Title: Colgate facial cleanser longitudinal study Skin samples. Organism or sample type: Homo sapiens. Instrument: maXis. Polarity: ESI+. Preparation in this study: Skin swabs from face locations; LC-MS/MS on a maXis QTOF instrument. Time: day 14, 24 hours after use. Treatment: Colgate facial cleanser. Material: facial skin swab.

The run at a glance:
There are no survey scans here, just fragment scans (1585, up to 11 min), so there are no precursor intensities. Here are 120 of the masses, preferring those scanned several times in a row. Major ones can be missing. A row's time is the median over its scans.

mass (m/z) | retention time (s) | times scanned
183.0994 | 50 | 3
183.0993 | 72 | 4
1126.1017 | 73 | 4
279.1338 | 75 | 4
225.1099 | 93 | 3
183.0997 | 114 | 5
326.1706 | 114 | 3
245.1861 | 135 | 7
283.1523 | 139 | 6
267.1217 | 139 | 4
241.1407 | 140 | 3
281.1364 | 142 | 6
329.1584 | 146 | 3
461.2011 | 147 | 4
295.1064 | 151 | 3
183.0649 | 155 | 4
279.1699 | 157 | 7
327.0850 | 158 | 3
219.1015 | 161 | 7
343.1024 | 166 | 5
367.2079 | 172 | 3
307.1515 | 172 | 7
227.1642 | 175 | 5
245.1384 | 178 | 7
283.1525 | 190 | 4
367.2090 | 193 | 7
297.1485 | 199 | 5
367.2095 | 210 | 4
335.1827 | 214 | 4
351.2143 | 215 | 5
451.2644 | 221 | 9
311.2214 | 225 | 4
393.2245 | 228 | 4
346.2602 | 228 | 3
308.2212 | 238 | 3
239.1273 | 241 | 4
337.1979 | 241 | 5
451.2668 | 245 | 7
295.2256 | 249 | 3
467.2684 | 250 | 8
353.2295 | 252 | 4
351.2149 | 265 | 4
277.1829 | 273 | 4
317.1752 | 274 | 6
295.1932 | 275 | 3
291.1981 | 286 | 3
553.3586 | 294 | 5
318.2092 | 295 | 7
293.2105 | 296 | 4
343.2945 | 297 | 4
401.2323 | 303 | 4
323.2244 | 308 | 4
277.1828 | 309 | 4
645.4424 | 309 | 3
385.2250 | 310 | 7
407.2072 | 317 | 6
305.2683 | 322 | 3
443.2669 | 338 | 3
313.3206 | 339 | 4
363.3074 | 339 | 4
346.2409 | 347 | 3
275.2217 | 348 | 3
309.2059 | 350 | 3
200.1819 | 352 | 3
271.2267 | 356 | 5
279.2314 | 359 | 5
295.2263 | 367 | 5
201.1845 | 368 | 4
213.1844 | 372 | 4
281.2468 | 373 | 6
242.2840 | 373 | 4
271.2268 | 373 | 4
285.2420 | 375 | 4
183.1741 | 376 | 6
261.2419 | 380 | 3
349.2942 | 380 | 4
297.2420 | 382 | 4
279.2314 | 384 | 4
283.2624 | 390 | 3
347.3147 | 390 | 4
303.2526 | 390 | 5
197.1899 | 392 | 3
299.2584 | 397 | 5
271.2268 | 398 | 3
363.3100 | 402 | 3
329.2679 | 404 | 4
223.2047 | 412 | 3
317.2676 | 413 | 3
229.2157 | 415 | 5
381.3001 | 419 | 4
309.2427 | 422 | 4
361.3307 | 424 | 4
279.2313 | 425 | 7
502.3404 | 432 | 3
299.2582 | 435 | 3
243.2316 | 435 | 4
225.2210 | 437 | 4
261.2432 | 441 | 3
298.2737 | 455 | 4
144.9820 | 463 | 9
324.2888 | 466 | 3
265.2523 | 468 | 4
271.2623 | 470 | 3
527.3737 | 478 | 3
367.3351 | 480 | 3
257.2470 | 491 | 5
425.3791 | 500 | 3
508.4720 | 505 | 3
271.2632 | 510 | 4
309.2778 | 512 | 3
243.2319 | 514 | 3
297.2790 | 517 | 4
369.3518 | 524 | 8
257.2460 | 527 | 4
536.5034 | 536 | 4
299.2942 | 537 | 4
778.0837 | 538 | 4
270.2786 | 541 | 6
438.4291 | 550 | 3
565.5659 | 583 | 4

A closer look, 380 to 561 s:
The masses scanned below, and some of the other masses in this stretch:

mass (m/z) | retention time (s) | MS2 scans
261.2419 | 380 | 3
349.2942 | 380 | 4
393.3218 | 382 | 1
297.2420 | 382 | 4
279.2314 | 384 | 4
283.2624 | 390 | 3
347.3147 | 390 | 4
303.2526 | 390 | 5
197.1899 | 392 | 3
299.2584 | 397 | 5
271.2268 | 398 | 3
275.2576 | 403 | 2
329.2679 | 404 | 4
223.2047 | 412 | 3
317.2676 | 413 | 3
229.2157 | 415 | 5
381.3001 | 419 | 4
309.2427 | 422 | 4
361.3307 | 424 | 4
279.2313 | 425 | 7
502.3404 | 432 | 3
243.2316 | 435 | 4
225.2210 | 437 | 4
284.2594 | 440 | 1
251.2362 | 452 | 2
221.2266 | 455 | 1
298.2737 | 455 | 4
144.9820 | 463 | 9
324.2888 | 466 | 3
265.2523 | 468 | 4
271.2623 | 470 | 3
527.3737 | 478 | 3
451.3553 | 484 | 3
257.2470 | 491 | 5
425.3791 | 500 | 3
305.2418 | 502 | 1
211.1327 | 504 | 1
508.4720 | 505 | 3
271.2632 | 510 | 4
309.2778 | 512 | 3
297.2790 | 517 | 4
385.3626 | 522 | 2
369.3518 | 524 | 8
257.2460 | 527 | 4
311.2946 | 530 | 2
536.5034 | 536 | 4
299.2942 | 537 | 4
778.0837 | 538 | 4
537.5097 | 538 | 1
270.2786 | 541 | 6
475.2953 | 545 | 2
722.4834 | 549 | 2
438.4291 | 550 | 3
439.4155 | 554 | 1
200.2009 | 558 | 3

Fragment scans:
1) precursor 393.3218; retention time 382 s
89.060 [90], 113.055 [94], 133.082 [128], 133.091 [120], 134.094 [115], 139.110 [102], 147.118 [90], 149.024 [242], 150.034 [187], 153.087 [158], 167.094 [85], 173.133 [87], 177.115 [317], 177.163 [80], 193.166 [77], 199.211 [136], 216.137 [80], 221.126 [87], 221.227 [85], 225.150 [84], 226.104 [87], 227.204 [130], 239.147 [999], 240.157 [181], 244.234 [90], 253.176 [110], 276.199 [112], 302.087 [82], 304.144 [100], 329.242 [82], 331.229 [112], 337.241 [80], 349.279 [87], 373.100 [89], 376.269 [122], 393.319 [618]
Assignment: Composition C21H45O6+; not identified further. A better scan would help confirm this.

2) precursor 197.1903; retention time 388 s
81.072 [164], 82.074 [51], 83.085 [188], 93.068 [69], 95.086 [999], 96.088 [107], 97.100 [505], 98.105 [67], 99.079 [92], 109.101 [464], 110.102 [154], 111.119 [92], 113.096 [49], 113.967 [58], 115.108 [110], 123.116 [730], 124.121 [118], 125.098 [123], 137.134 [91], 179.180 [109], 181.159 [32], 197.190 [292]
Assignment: Composition C13H25O+; not identified further. (p = 0.92).
Peaks:
197.190: C13H25O+ (precursor)
179.180: C13H23+ (loss of H2O)
123.116: C9H15+ (loss of C4H10O)
113.096: C7H13O+ (loss of C6H12)
109.101: C8H13+ (loss of C5H12O)
99.079: C6H11O+ (loss of C7H14)
97.100: C7H13+
95.086: C7H11+
83.085: C6H11+

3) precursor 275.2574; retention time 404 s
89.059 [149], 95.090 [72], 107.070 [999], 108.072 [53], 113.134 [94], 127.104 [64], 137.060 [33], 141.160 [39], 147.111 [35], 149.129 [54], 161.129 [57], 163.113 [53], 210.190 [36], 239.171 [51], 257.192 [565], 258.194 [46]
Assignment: C16H35O3+; most likely C16H34O3 as [M+H]+. No structure assigned. (p = 0.81). Class: Organooxygen compounds.
Peaks:
107.070: C4H11O3+
Ranked candidates for C16H34O3 [M+H]+:
49% 2-(2-dodecoxyethoxy)ethanol, CCCCCCCCCCCCOCCOCCO
51% none of these

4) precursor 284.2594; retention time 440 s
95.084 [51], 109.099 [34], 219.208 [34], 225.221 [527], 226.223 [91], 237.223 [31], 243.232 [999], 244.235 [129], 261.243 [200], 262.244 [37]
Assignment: Composition C17H34NO2+; not identified further. (p = 0.94).
Peaks:
243.232: C15H31O2+ (loss of C2H3N)
225.221: C15H29O+ (loss of C2H5NO)
95.084: C7H11+

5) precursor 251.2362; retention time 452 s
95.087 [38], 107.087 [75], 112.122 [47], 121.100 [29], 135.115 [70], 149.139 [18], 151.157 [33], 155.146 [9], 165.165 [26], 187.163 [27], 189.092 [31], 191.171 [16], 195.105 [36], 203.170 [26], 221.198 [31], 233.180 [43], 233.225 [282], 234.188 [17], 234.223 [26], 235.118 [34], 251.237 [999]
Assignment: Composition C17H31O+; not identified further. (p = 0.98).
Peaks:
251.237: C17H31O+ (precursor)
233.225: C17H29+ (loss of H2O)
135.115: C10H15+
121.100: C9H13+

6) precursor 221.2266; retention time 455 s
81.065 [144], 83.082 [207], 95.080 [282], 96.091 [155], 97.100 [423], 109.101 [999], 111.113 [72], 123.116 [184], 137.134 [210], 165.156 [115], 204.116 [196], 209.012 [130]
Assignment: Composition C16H29+; not identified further. (p = 0.95).
Peaks:
123.116: C9H15+ (loss of C7H14)
109.101: C8H13+
97.100: C7H13+

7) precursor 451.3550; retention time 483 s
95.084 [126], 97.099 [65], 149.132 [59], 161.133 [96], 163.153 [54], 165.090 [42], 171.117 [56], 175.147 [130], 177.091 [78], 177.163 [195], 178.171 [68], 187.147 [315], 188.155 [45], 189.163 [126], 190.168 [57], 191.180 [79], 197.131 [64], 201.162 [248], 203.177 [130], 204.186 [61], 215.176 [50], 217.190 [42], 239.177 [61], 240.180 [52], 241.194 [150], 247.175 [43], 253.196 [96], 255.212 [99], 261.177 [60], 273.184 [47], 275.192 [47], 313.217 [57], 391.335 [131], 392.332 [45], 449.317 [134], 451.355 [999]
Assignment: Composition C31H47O2+; not identified further. (p = 0.95).
Peaks:
451.355: C31H47O2+ (precursor)
391.335: C29H43+ (loss of C2H4O2)
313.217: C21H29O2+
273.184: C18H25O2+
255.212: C19H27+
253.196: C19H25+
241.194: C18H25+
239.177: C18H23+
201.162: C15H21+
197.131: C15H17+
191.180: C14H23+
189.163: C14H21+
187.147: C14H19+
177.163: C13H21+
177.091: C11H13O2+
175.147: C13H19+
171.117: C13H15+
165.090: C10H13O2+
161.133: C12H17+
149.132: C11H17+
Ranked candidates for C31H48O3 [M+H-H2O]+:
7% methyl betulonate, C=C(C)C1CCC2(C(=O)OC)CCC3(C)C(CCC4C5(C)CCC(=O)C(C)(C)C5CCC43C)C12
3% COC(=O)C12CCC(C)(C)CC1C1=CCC3C4(C)CC=CC(C)(C)C4CCC3(C)C1(C)CC2O
90% none of these

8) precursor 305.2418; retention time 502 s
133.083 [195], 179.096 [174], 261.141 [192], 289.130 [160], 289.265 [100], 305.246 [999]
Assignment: Ion formula probably C18H34NaO2+. This ion alone may not settle the call.

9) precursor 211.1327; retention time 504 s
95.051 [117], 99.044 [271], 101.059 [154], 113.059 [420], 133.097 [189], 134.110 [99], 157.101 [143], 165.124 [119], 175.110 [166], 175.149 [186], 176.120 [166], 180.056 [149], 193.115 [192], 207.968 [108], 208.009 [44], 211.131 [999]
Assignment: Composition C12H19O3+; not identified further. (p = 0.95).
Peaks:
211.131: C12H19O3+ (precursor)
175.110: C12H15O+ (loss of 2 H2O)
157.101: C12H13+ (loss of 3 H2O)
113.059: C6H9O2+ (loss of C6H10O)
101.059: C5H9O2+
99.044: C5H7O2+

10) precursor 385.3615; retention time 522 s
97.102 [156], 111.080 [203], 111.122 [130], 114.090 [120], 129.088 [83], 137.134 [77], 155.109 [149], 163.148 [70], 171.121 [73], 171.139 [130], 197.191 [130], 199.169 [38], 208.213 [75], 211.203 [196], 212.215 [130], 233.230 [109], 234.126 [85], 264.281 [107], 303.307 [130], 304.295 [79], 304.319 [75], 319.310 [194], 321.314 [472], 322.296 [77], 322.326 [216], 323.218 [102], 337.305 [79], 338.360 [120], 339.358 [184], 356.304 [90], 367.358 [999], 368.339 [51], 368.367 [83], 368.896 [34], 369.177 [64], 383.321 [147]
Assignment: Losses from the precursor: CH2O2 to 339.358. Small ions: 171.139 C10H19O2+, 163.148 C12H19+, 97.102 C7H13+.

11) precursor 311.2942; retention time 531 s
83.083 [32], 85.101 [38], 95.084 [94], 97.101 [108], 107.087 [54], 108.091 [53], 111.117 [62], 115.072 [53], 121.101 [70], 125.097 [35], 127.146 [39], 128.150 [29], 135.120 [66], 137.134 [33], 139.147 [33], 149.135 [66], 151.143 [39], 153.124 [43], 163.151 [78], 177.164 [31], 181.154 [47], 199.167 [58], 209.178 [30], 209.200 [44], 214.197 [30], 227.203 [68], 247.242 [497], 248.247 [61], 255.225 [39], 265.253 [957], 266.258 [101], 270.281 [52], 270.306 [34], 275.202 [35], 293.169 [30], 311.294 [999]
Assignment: C20H39O2+; most likely C20H38O2 as [M+H]+. No structure assigned. (p = 0.93).
Peaks:
311.294: C20H39O2+ (precursor)
265.253: C18H33O+ (loss of C2H6O)
247.242: C18H31+
199.167: C12H23O2+
121.101: C9H13+
111.117: C8H15+
107.087: C8H11+
97.101: C7H13+
95.084: C7H11+

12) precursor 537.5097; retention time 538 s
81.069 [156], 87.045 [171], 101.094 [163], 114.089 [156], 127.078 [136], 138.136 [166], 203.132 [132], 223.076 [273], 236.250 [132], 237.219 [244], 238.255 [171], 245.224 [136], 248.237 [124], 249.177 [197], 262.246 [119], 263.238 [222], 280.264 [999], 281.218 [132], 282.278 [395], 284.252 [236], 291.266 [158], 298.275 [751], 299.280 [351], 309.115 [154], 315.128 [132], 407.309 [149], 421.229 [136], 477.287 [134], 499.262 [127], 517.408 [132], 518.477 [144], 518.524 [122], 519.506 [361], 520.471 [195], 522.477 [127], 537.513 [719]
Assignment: Ion formula probably C34H66NO3+. The selected precursor is its M+1 isotope peak. (p = 0.58)

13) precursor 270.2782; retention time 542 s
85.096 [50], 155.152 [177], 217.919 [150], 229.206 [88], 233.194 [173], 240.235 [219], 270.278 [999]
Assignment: Ion formula probably C17H36NO+. A better scan would help confirm this.

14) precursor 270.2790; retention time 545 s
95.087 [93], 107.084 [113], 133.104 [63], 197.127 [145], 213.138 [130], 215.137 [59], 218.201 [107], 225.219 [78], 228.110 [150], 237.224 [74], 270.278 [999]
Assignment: Ion formula probably C17H36NO+. A better scan would help confirm this.

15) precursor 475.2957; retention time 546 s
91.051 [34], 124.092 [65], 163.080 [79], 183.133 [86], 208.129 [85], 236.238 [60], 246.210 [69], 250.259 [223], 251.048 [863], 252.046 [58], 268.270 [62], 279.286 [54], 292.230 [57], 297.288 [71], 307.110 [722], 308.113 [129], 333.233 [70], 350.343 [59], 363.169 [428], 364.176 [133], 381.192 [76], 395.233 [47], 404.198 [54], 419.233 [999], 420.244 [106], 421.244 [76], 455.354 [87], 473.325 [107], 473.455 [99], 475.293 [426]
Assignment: C28H44O4P+; most likely C28H43O4P as [M+H]+. No structure assigned. (p = 0.85).
Peaks:
475.293: C28H44O4P+ (precursor)
419.233: C24H36O4P+ (loss of C4H8)
395.233: C22H36O4P+ (loss of C6H8)
363.169: C20H28O4P+
307.110: C16H20O4P+

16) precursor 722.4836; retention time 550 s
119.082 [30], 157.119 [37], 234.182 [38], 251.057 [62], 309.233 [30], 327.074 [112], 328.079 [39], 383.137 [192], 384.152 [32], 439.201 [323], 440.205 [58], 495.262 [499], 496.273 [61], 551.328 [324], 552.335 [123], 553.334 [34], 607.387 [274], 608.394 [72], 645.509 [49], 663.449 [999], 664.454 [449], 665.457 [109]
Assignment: Ion formula probably C44H69NO5P+. (p = 0.58).
Peaks:
663.449: C42H64O4P+ (loss of C2H5NO)
607.387: C38H56O4P+
551.328: C34H48O4P+
495.262: C30H40O4P+
439.201: C26H32O4P+
383.137: C22H24O4P+

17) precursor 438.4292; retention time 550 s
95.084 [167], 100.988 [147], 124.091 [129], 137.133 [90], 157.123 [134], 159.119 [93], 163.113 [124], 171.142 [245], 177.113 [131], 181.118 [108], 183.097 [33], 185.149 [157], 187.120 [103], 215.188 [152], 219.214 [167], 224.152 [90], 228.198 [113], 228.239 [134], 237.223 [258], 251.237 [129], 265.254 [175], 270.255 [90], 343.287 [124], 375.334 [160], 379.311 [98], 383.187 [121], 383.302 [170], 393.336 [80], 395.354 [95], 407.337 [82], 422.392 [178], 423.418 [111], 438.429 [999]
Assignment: Ion formula probably C28H56NO2+.

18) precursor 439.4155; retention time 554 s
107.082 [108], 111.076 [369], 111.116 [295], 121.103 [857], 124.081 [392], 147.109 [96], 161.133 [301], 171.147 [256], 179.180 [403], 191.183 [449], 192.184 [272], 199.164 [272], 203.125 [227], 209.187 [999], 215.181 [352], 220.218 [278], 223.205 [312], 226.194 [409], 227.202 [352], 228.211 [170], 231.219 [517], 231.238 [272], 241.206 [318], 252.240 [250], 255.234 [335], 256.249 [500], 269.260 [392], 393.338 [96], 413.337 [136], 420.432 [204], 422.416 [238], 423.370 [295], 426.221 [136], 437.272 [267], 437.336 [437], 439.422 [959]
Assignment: Small ions: 161.133 C12H17+, 111.116 C8H15+.

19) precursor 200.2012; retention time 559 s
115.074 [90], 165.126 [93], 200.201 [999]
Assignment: Composition C12H26NO+; not identified further. A better scan would help confirm this.

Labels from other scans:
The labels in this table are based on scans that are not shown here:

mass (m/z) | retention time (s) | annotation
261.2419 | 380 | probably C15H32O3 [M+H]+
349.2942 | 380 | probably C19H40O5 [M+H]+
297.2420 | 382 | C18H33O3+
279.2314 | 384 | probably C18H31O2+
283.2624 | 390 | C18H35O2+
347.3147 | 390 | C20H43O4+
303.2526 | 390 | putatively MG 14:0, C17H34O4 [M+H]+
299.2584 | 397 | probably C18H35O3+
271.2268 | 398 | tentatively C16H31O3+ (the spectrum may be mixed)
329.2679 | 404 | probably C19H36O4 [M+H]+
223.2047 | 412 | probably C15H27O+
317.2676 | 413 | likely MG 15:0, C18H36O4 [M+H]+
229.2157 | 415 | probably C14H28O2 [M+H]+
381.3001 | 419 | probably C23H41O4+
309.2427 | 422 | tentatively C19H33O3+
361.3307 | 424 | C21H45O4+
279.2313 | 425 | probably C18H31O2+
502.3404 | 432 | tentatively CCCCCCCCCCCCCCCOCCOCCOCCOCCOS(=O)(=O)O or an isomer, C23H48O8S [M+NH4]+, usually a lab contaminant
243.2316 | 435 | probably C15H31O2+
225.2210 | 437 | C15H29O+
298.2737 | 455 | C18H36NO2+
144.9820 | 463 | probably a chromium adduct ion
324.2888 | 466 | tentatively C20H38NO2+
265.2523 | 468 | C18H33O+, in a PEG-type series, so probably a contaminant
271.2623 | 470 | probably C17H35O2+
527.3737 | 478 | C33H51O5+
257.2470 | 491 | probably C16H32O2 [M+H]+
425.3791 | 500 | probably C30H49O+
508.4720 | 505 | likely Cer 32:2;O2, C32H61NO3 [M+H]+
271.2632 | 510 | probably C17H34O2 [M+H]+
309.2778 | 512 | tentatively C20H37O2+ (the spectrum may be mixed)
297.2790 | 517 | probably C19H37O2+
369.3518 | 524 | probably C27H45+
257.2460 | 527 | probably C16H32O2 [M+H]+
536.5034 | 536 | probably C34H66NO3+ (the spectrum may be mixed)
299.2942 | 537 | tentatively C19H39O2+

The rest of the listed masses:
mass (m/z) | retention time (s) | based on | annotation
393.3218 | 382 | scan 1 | probably C21H45O6+
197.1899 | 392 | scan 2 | C13H25O+
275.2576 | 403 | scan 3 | probably C16H34O3 [M+H]+
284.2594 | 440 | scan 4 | C17H34NO2+
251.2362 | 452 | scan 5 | C17H31O+
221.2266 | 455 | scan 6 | C16H29+, in a PEG-type series, so probably a contaminant
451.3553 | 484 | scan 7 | C31H47O2+
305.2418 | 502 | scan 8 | tentatively C18H34NaO2+
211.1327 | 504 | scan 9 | C12H19O3+
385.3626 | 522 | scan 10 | unlabelled
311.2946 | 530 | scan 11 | probably C20H38O2 [M+H]+
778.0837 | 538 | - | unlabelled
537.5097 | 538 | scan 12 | perhaps an isotope peak of C34H66NO3+
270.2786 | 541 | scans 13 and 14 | tentatively C17H36NO+
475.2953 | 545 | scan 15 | probably C28H43O4P [M+H]+
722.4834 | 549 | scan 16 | tentatively C44H69NO5P+
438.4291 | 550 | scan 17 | tentatively C28H56NO2+
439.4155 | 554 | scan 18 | unlabelled
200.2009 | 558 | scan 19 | probably C12H26NO+